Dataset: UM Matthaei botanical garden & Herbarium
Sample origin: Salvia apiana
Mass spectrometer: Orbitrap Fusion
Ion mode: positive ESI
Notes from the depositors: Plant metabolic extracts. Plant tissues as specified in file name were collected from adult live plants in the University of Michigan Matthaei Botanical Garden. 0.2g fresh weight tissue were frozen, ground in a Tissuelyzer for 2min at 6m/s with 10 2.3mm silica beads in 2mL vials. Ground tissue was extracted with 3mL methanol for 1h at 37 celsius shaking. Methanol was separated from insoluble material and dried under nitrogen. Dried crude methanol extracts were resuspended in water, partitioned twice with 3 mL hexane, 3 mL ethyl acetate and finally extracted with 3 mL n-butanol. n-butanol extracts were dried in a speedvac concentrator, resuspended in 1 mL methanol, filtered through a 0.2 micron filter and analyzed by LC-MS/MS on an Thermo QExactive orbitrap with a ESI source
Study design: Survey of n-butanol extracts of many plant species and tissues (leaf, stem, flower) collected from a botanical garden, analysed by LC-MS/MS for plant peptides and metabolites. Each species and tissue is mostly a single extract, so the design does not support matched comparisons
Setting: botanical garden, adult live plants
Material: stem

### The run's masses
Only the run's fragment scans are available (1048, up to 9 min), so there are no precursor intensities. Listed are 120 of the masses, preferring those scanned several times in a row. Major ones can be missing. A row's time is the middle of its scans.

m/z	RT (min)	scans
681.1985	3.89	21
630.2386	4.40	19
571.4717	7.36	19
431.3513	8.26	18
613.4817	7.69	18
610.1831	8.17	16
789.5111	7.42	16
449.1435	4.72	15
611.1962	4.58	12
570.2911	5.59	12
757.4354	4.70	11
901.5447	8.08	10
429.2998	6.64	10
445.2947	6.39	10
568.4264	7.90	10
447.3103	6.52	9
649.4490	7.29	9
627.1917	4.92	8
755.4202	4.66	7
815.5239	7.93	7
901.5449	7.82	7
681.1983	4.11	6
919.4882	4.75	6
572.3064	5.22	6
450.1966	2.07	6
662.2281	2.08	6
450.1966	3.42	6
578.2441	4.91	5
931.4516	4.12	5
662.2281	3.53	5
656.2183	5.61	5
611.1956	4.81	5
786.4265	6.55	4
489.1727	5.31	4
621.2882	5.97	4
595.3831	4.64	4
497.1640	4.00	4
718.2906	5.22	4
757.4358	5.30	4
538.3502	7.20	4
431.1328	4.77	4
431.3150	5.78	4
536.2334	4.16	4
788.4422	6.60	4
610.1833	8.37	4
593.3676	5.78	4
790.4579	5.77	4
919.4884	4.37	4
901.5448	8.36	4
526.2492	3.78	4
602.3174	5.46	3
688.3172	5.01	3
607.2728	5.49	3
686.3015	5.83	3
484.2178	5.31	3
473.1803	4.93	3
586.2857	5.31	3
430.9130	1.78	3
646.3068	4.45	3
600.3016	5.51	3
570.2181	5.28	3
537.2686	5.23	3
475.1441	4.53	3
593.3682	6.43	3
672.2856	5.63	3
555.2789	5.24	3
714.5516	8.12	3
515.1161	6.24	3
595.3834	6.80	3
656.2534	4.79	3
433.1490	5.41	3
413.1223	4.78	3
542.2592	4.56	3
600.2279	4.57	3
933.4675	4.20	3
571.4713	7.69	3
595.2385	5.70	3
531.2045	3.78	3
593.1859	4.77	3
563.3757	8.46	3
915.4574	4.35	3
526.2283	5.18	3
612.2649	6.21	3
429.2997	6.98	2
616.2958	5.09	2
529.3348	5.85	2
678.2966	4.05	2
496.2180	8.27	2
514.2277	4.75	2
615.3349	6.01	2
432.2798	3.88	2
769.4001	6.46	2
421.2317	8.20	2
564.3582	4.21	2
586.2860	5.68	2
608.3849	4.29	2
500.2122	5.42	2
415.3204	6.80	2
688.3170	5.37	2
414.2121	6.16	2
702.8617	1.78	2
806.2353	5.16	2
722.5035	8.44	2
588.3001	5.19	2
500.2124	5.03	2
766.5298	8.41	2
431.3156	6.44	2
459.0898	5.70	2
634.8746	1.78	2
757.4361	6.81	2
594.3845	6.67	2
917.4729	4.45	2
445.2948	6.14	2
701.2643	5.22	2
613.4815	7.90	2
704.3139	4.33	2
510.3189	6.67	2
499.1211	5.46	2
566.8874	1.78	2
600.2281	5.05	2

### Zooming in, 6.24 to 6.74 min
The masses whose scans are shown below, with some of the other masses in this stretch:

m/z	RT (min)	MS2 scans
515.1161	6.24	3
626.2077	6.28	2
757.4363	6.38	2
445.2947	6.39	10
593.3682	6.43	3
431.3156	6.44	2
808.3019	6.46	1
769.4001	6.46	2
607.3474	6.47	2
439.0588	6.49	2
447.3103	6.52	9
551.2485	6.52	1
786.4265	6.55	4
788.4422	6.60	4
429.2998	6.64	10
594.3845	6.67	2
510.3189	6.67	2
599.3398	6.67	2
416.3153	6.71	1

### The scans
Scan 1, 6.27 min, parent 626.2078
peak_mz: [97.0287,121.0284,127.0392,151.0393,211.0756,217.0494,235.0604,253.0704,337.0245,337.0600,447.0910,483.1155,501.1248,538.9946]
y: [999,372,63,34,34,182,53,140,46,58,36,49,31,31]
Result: C28H36NO15+; most likely C28H32O15 as [M+NH4]+. No structure assigned. (p = 0.97).
Fragment ions:
97.0287 C5H5O2+
121.0284 C7H5O2+
127.0392 C6H7O3+
217.0494 C12H9O4+
235.0604 C12H11O5+
253.0704 C12H13O6+
337.0600 C8H17O14+
483.1155 C21H23O13+
Ranked candidates for C28H32O15 [M+NH4]+:
O=C(O)CC(=O)OCC1OC(OCc2ccccc2)C(OC2OCC(O)(COC(=O)c3ccc(O)cc3)C2O)C(O)C1O (in silico): 0.15
not listed: 0.85

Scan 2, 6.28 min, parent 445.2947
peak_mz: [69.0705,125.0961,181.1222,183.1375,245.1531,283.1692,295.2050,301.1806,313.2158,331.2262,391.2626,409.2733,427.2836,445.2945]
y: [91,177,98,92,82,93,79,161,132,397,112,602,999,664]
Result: Ion formula C27H41O5+; adduct and structure open. (p = 1.00).
Fragment ions:
69.0705 C5H9+
125.0961 C8H13O+
181.1222 C11H17O2+
183.1375 C11H19O2+
245.1531 C16H21O2+
283.1692 C19H23O2+
295.2050 C21H27O+
301.1806 C19H25O3+
313.2158 C21H29O2+
331.2262 C21H31O3+
391.2626 C27H35O2+ (3 H2O lost)
409.2733 C27H37O3+ (2 H2O lost)
427.2836 C27H39O4+ (H2O lost)
445.2945 precursor

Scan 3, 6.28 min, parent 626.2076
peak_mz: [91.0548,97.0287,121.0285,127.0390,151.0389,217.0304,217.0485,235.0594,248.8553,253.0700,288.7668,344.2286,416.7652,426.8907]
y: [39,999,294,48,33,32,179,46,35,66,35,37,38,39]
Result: C28H36NO15+; most likely C28H32O15 as [M+NH4]+. No structure assigned. (p = 0.98).
Fragment ions:
97.0287 C5H5O2+
121.0285 C7H5O2+
127.0390 C6H7O3+
217.0485 C12H9O4+
235.0594 C12H11O5+
253.0700 C12H13O6+
Ranked candidates for C28H32O15 [M+NH4]+:
O=C(O)CC(=O)OCC1OC(OCc2ccccc2)C(OC2OCC(O)(COC(=O)c3ccc(O)cc3)C2O)C(O)C1O (in silico): 0.15
not listed: 0.85

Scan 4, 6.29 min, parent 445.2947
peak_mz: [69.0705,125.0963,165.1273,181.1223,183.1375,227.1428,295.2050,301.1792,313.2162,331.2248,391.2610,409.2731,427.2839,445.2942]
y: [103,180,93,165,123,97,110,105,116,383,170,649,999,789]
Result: C27H41O5+; most likely C27H40O5 as [M+H]+. No structure assigned. (p = 0.90).
Fragment ions:
69.0705 C5H9+
125.0963 C8H13O+
165.1273 C11H17O+
181.1223 C11H17O2+
183.1375 C11H19O2+
227.1428 C16H19O+
295.2050 C21H27O+
301.1792 C19H25O3+
313.2162 C21H29O2+
391.2610 C27H35O2+ (3 H2O lost)
409.2731 C27H37O3+ (2 H2O lost)
427.2839 C27H39O4+ (H2O lost)
445.2942 precursor
Ranked candidates for C27H40O5 [M+H]+:
CC1CCC2(OC1)OC1CC3C4CCC5=CC(O)C(O)CC5(C)C4CC(=O)C3(C)C1C2C: 0.19
CC1CCC2(OC1)OC1CC3C4CCC5CC(O)(O)CCC5(C)C4=CC(=O)C3(C)C1C2C: 0.05
not listed: 0.76

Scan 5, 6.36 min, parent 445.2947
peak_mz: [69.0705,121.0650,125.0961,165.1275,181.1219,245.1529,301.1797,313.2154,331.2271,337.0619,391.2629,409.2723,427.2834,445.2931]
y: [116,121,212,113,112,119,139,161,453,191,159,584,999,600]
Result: Ion formula C27H41O5+; adduct and structure open. (p = 1.00).
Fragment ions:
69.0705 C5H9+
121.0650 C8H9O+
125.0961 C8H13O+
165.1275 C11H17O+
181.1219 C11H17O2+
245.1529 C16H21O2+
301.1797 C19H25O3+
313.2154 C21H29O2+
331.2271 C21H31O3+
391.2629 C27H35O2+ (3 H2O lost)
409.2723 C27H37O3+ (2 H2O lost)
427.2834 C27H39O4+ (H2O lost)
445.2931 precursor

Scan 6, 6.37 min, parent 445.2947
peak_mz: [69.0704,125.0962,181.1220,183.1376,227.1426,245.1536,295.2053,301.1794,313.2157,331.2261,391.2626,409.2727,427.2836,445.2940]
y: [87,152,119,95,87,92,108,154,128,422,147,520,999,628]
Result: Ion formula C27H41O5+; adduct and structure open. (p = 1.00).
Fragment ions:
69.0704 C5H9+
125.0962 C8H13O+
181.1220 C11H17O2+
183.1376 C11H19O2+
227.1426 C16H19O+
245.1536 C16H21O2+
295.2053 C21H27O+
301.1794 C19H25O3+
313.2157 C21H29O2+
331.2261 C21H31O3+
391.2626 C27H35O2+ (3 H2O lost)
409.2727 C27H37O3+ (2 H2O lost)
427.2836 C27H39O4+ (H2O lost)
445.2940 precursor

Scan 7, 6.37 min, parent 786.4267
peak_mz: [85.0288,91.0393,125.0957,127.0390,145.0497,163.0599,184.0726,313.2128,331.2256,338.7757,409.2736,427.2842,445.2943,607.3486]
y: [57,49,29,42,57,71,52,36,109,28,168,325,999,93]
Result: C39H64NO15+; most likely C39H60O15 as [M+NH4]+. No structure assigned. (p = 0.99). Likely class: Steroids and steroid derivatives.
Fragment ions:
85.0288 C4H5O2+
91.0393 C3H7O3+
127.0390 C6H7O3+
145.0497 C6H9O4+
163.0599 C6H11O5+
331.2256 C21H31O3+
409.2736 C27H37O3+
427.2842 C27H39O4+
445.2943 C27H41O5+
607.3486 C33H51O10+

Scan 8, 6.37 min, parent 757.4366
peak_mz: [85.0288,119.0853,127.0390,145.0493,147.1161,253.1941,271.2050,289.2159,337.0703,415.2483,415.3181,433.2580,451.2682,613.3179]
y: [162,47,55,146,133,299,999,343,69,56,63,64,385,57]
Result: C39H65O14+; most likely C39H64O14 as [M+H]+. No structure assigned. (p = 0.91). Likely class: Steroids and steroid derivatives.
Fragment ions:
85.0288 C4H5O2+
119.0853 C9H11+
127.0390 C6H7O3+
145.0493 C6H9O4+
147.1161 C11H15+
253.1941 C19H25+
271.2050 C19H27O+
289.2159 C19H29O2+
337.0703 C19H13O6+
415.2483 C25H35O5+
433.2580 C25H37O6+
451.2682 C25H39O7+

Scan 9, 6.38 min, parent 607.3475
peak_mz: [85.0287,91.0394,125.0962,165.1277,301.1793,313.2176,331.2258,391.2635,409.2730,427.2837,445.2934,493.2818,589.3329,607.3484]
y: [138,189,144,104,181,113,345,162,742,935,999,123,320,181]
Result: C33H51O10+; most likely C33H50O10 as [M+H]+. No structure assigned. (p = 0.87).
Fragment ions:
85.0287 C4H5O2+
91.0394 C3H7O3+
125.0962 C8H13O+
165.1277 C11H17O+
301.1793 C19H25O3+
313.2176 C21H29O2+
331.2258 C21H31O3+
409.2730 C27H37O3+
427.2837 C27H39O4+
445.2934 C27H41O5+
493.2818 C27H41O8+
607.3484 precursor

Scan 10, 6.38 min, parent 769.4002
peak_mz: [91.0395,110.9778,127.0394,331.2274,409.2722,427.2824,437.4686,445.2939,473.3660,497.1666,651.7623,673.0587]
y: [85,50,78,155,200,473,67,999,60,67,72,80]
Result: C39H61O15+; most likely C39H60O15 as [M+H]+. No structure assigned. (p = 0.80).
Fragment ions:
91.0395 C3H7O3+
127.0394 C6H7O3+
331.2274 C21H31O3+
409.2722 C27H37O3+
427.2824 C27H39O4+
445.2939 C27H41O5+
497.1666 C23H29O12+
Ranked candidates for C39H60O15 [M+H]+:
CC1COC2(CC1O)OC1CC3C4CC=C5CC(OC6OC(CO)C(OC7OC(CO)C(O)C(O)C7O)C(O)C6O)CCC5(C)C4CC(=O)C3(C)C1C2C: 0.16
not listed: 0.84

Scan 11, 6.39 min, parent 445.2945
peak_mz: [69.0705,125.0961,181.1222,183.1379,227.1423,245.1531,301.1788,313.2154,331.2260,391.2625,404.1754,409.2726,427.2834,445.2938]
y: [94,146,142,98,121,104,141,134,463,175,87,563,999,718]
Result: Ion formula C27H41O5+; adduct and structure open. (p = 1.00).
Fragment ions:
69.0705 C5H9+
125.0961 C8H13O+
181.1222 C11H17O2+
183.1379 C11H19O2+
227.1423 C16H19O+
245.1531 C16H21O2+
301.1788 C19H25O3+
313.2154 C21H29O2+
331.2260 C21H31O3+
391.2625 C27H35O2+ (3 H2O lost)
409.2726 C27H37O3+ (2 H2O lost)
427.2834 C27H39O4+ (H2O lost)
445.2938 precursor

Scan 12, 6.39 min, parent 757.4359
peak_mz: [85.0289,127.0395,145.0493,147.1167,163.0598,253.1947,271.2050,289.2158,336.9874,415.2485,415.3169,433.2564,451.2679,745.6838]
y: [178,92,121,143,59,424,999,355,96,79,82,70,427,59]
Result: C39H65O14+; most likely C39H64O14 as [M+H]+. No structure assigned. (p = 0.92). Likely class: Steroids and steroid derivatives.
Fragment ions:
85.0289 C4H5O2+
127.0395 C6H7O3+
145.0493 C6H9O4+
147.1167 C11H15+
163.0598 C6H11O5+
253.1947 C19H25+
271.2050 C19H27O+
289.2158 C19H29O2+
415.2485 C25H35O5+
433.2564 C25H37O6+
451.2679 C25H39O7+

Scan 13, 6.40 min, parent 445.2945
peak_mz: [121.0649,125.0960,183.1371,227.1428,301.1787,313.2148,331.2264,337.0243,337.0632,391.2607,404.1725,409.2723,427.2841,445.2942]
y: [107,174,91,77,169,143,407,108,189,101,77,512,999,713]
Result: Ion formula C27H41O5+; adduct and structure open. (p = 1.00).
Fragment ions:
121.0649 C8H9O+
125.0960 C8H13O+
183.1371 C11H19O2+
227.1428 C16H19O+
301.1787 C19H25O3+
313.2148 C21H29O2+
331.2264 C21H31O3+
409.2723 C27H37O3+ (2 H2O lost)
427.2841 C27H39O4+ (H2O lost)
445.2942 precursor

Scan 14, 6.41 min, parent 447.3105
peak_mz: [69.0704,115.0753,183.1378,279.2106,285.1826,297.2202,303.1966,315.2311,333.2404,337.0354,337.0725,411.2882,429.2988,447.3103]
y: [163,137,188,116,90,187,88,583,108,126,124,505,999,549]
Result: Ion formula C27H43O5+; adduct and structure open. (p = 1.00).
Fragment ions:
69.0704 C5H9+
115.0753 C6H11O2+
183.1378 C11H19O2+
297.2202 C21H29O+
303.1966 C19H27O3+
315.2311 C21H31O2+
411.2882 C27H39O3+ (2 H2O lost)
429.2988 C27H41O4+ (H2O lost)
447.3103 precursor
Ranked candidates for C27H42O5 [M+H]+:
CC1CCC2(OC1)OC1CC3C4CC(=O)C5(O)CC(O)CCC5(C)C4CCC3(C)C1C2C: 0.13
Porrigenin B, CC1CCC2(OC1)OC1CC3C4CC(O)C5CC(O)C(=O)CC5(C)C4CCC3(C)C1C2C: 0.11
CC1CCC2(OC1)OC1CC3C4CCC5CC(O)CCC5(C)C4C(O)C(=O)C3(C)C1C2C (in silico): 0.03
not listed: 0.73

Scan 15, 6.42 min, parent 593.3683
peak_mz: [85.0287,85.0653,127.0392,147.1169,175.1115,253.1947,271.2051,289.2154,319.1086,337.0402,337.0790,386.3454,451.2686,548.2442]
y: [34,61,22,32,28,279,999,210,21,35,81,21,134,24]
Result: C33H53O9+; most likely C33H52O9 as [M+H]+. No structure assigned. (p = 0.98).
Fragment ions:
85.0653 C5H9O+
253.1947 C19H25+
271.2051 C19H27O+
289.2154 C19H29O2+
451.2686 C25H39O7+

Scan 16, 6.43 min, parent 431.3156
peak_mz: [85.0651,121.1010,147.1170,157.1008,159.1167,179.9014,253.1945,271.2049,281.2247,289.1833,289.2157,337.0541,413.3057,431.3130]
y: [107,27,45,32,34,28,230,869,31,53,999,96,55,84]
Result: Ion formula C27H43O4+; adduct and structure open. (p = 1.00).
Fragment ions:
85.0651 C5H9O+
147.1170 C11H15+
253.1945 C19H25+
271.2049 C19H27O+
289.2157 C19H29O2+
413.3057 C27H41O3+ (H2O lost)
431.3130 precursor

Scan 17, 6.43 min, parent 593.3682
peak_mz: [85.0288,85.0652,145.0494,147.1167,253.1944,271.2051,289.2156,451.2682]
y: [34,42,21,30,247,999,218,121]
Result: C33H53O9+; most likely C33H52O9 as [M+H]+. No structure assigned. (p = 0.98). Likely class: Steroids and steroid derivatives.
Fragment ions:
85.0652 C5H9O+
253.1944 C19H25+
271.2051 C19H27O+
289.2156 C19H29O2+
451.2682 C25H39O7+

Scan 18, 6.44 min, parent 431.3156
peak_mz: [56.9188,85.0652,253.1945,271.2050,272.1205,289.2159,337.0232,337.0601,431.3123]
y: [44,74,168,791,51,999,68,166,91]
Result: C27H43O4+; most likely C27H42O4 as [M+H]+. No structure assigned. (p = 0.88).
Fragment ions:
85.0652 C5H9O+
253.1945 C19H25+
271.2050 C19H27O+
289.2159 C19H29O2+
431.3123 precursor
Ranked candidates for C27H42O4 [M+H]+:
1beta-Hydroxycrabbogenin, C=C1CCC2(OC1)OC1CC3C4CCC5CC(O)CC(O)C5(C)C4CCC3(C)C1C2C: 0.10
CC1C2C(CC3C4CCC5CC(O)CCC5(C)C4C=CC32C)OC12CCC(C)(O)CO2: 0.03
not listed: 0.87

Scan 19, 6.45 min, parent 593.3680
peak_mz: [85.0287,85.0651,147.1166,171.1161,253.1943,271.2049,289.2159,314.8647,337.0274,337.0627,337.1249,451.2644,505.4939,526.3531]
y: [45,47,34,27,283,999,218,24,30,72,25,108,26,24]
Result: C33H53O9+; most likely C33H52O9 as [M+H]+. No structure assigned. (p = 0.97). Likely class: Steroids and steroid derivatives.
Fragment ions:
85.0287 C4H5O2+
85.0651 C5H9O+
253.1943 C19H25+
271.2049 C19H27O+
289.2159 C19H29O2+

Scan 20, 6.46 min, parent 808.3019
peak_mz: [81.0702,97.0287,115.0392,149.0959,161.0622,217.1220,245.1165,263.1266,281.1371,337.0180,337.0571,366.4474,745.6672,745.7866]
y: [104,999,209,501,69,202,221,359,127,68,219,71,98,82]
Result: Low-mass fragments fit 115.0392 C5H7O3+, 97.0287 C5H5O2+, 81.0702 C6H9+.

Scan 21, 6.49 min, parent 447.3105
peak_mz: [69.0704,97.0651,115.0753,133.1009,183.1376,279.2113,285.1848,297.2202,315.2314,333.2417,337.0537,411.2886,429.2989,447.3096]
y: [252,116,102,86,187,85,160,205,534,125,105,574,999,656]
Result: Ion formula C27H43O5+; adduct and structure open. (p = 1.00).
Fragment ions:
69.0704 C5H9+
97.0651 C6H9O+
115.0753 C6H11O2+
133.1009 C10H13+
183.1376 C11H19O2+
285.1848 C19H25O2+
297.2202 C21H29O+
315.2314 C21H31O2+
333.2417 C21H33O3+
411.2886 C27H39O3+ (2 H2O lost)
429.2989 C27H41O4+ (H2O lost)
447.3096 precursor

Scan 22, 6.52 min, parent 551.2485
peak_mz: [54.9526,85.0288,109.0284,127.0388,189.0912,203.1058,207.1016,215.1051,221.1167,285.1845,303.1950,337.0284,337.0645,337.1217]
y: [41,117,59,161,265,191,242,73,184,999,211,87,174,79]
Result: Ion formula probably C28H39O11+. (p = 0.80).
Fragment ions:
85.0288 C4H5O2+
109.0284 C6H5O2+
127.0388 C6H7O3+
189.0912 C12H13O2+
203.1058 C13H15O2+
207.1016 C12H15O3+
221.1167 C13H17O3+
285.1845 C19H25O2+
303.1950 C19H27O3+

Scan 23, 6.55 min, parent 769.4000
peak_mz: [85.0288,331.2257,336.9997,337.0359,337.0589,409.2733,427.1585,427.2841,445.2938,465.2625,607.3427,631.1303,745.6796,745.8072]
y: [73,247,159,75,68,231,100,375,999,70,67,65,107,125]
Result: Ion formula probably C39H61O15+. (p = 0.88).
Fragment ions:
85.0288 C4H5O2+
331.2257 C21H31O3+
409.2733 C27H37O3+
427.1585 C20H27O10+
427.2841 C27H39O4+
445.2938 C27H41O5+
Ranked candidates for C39H60O15 [M+H]+:
CC1COC2(CC1O)OC1CC3C4CC=C5CC(OC6OC(CO)C(OC7OC(CO)C(O)C(O)C7O)C(O)C6O)CCC5(C)C4CC(=O)C3(C)C1C2C: 0.13
not listed: 0.87

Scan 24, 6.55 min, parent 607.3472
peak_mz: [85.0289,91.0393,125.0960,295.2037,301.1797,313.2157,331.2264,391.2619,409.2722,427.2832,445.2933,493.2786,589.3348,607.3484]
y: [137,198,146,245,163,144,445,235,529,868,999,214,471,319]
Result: C33H51O10+; most likely C33H50O10 as [M+H]+. No structure assigned. (p = 0.87).
Fragment ions:
85.0289 C4H5O2+
91.0393 C3H7O3+
125.0960 C8H13O+
301.1797 C19H25O3+
313.2157 C21H29O2+
331.2264 C21H31O3+
409.2722 C27H37O3+
427.2832 C27H39O4+
445.2933 C27H41O5+
493.2786 C27H41O8+
589.3348 C33H49O9+ (H2O lost)
607.3484 precursor

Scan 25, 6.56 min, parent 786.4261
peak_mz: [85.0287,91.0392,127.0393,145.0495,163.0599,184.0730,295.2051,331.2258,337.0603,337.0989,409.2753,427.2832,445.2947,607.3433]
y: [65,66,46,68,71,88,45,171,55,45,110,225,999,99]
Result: C39H64NO15+; most likely C39H60O15 as [M+NH4]+. No structure assigned. (p = 0.97).
Fragment ions:
85.0287 C4H5O2+
91.0392 C3H7O3+
127.0393 C6H7O3+
145.0495 C6H9O4+
163.0599 C6H11O5+
295.2051 C21H27O+
331.2258 C21H31O3+
337.0603 C8H17O14+
337.0989 C9H21O13+
409.2753 C27H37O3+
427.2832 C27H39O4+
445.2947 C27H41O5+

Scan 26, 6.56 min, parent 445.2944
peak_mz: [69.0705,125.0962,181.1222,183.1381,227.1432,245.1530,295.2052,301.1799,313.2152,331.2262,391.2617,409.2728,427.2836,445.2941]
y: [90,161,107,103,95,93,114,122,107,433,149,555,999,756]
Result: Ion formula C27H41O5+; adduct and structure open. (p = 1.00).
Fragment ions:
69.0705 C5H9+
125.0962 C8H13O+
181.1222 C11H17O2+
183.1381 C11H19O2+
227.1432 C16H19O+
245.1530 C16H21O2+
295.2052 C21H27O+
301.1799 C19H25O3+
313.2152 C21H29O2+
331.2262 C21H31O3+
391.2617 C27H35O2+ (3 H2O lost)
409.2728 C27H37O3+ (2 H2O lost)
427.2836 C27H39O4+ (H2O lost)
445.2941 precursor

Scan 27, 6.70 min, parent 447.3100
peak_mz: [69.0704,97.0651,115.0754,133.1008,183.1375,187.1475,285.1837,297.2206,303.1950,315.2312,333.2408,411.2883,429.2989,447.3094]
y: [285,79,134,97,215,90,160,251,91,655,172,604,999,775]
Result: Ion formula C27H43O5+; adduct and structure open. (p = 1.00).
Fragment ions:
69.0704 C5H9+
97.0651 C6H9O+
115.0754 C6H11O2+
133.1008 C10H13+
183.1375 C11H19O2+
187.1475 C14H19+
285.1837 C19H25O2+
297.2206 C21H29O+
303.1950 C19H27O3+
315.2312 C21H31O2+
333.2408 C21H33O3+
411.2883 C27H39O3+ (2 H2O lost)
429.2989 C27H41O4+ (H2O lost)
447.3094 precursor

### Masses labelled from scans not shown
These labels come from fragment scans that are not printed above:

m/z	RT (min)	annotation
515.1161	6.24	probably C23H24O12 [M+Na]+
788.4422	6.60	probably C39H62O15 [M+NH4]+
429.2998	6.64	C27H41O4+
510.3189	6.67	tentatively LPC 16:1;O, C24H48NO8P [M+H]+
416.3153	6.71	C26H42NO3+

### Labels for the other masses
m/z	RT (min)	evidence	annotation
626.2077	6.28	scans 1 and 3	probably C28H32O15 [M+NH4]+
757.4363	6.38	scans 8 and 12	probably C39H64O14 [M+H]+
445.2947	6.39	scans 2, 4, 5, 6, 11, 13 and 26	probably C27H40O5 [M+H]+
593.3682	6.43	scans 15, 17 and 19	probably C33H52O9 [M+H]+
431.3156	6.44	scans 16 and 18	probably C27H42O4 [M+H]+
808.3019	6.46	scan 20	unlabelled
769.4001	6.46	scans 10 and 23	probably C39H60O15 [M+H]+
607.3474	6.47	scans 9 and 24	probably C33H50O10 [M+H]+
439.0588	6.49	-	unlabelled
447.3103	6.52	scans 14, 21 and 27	C27H43O5+
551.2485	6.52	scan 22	tentatively C28H39O11+
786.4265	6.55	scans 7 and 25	probably C39H60O15 [M+NH4]+
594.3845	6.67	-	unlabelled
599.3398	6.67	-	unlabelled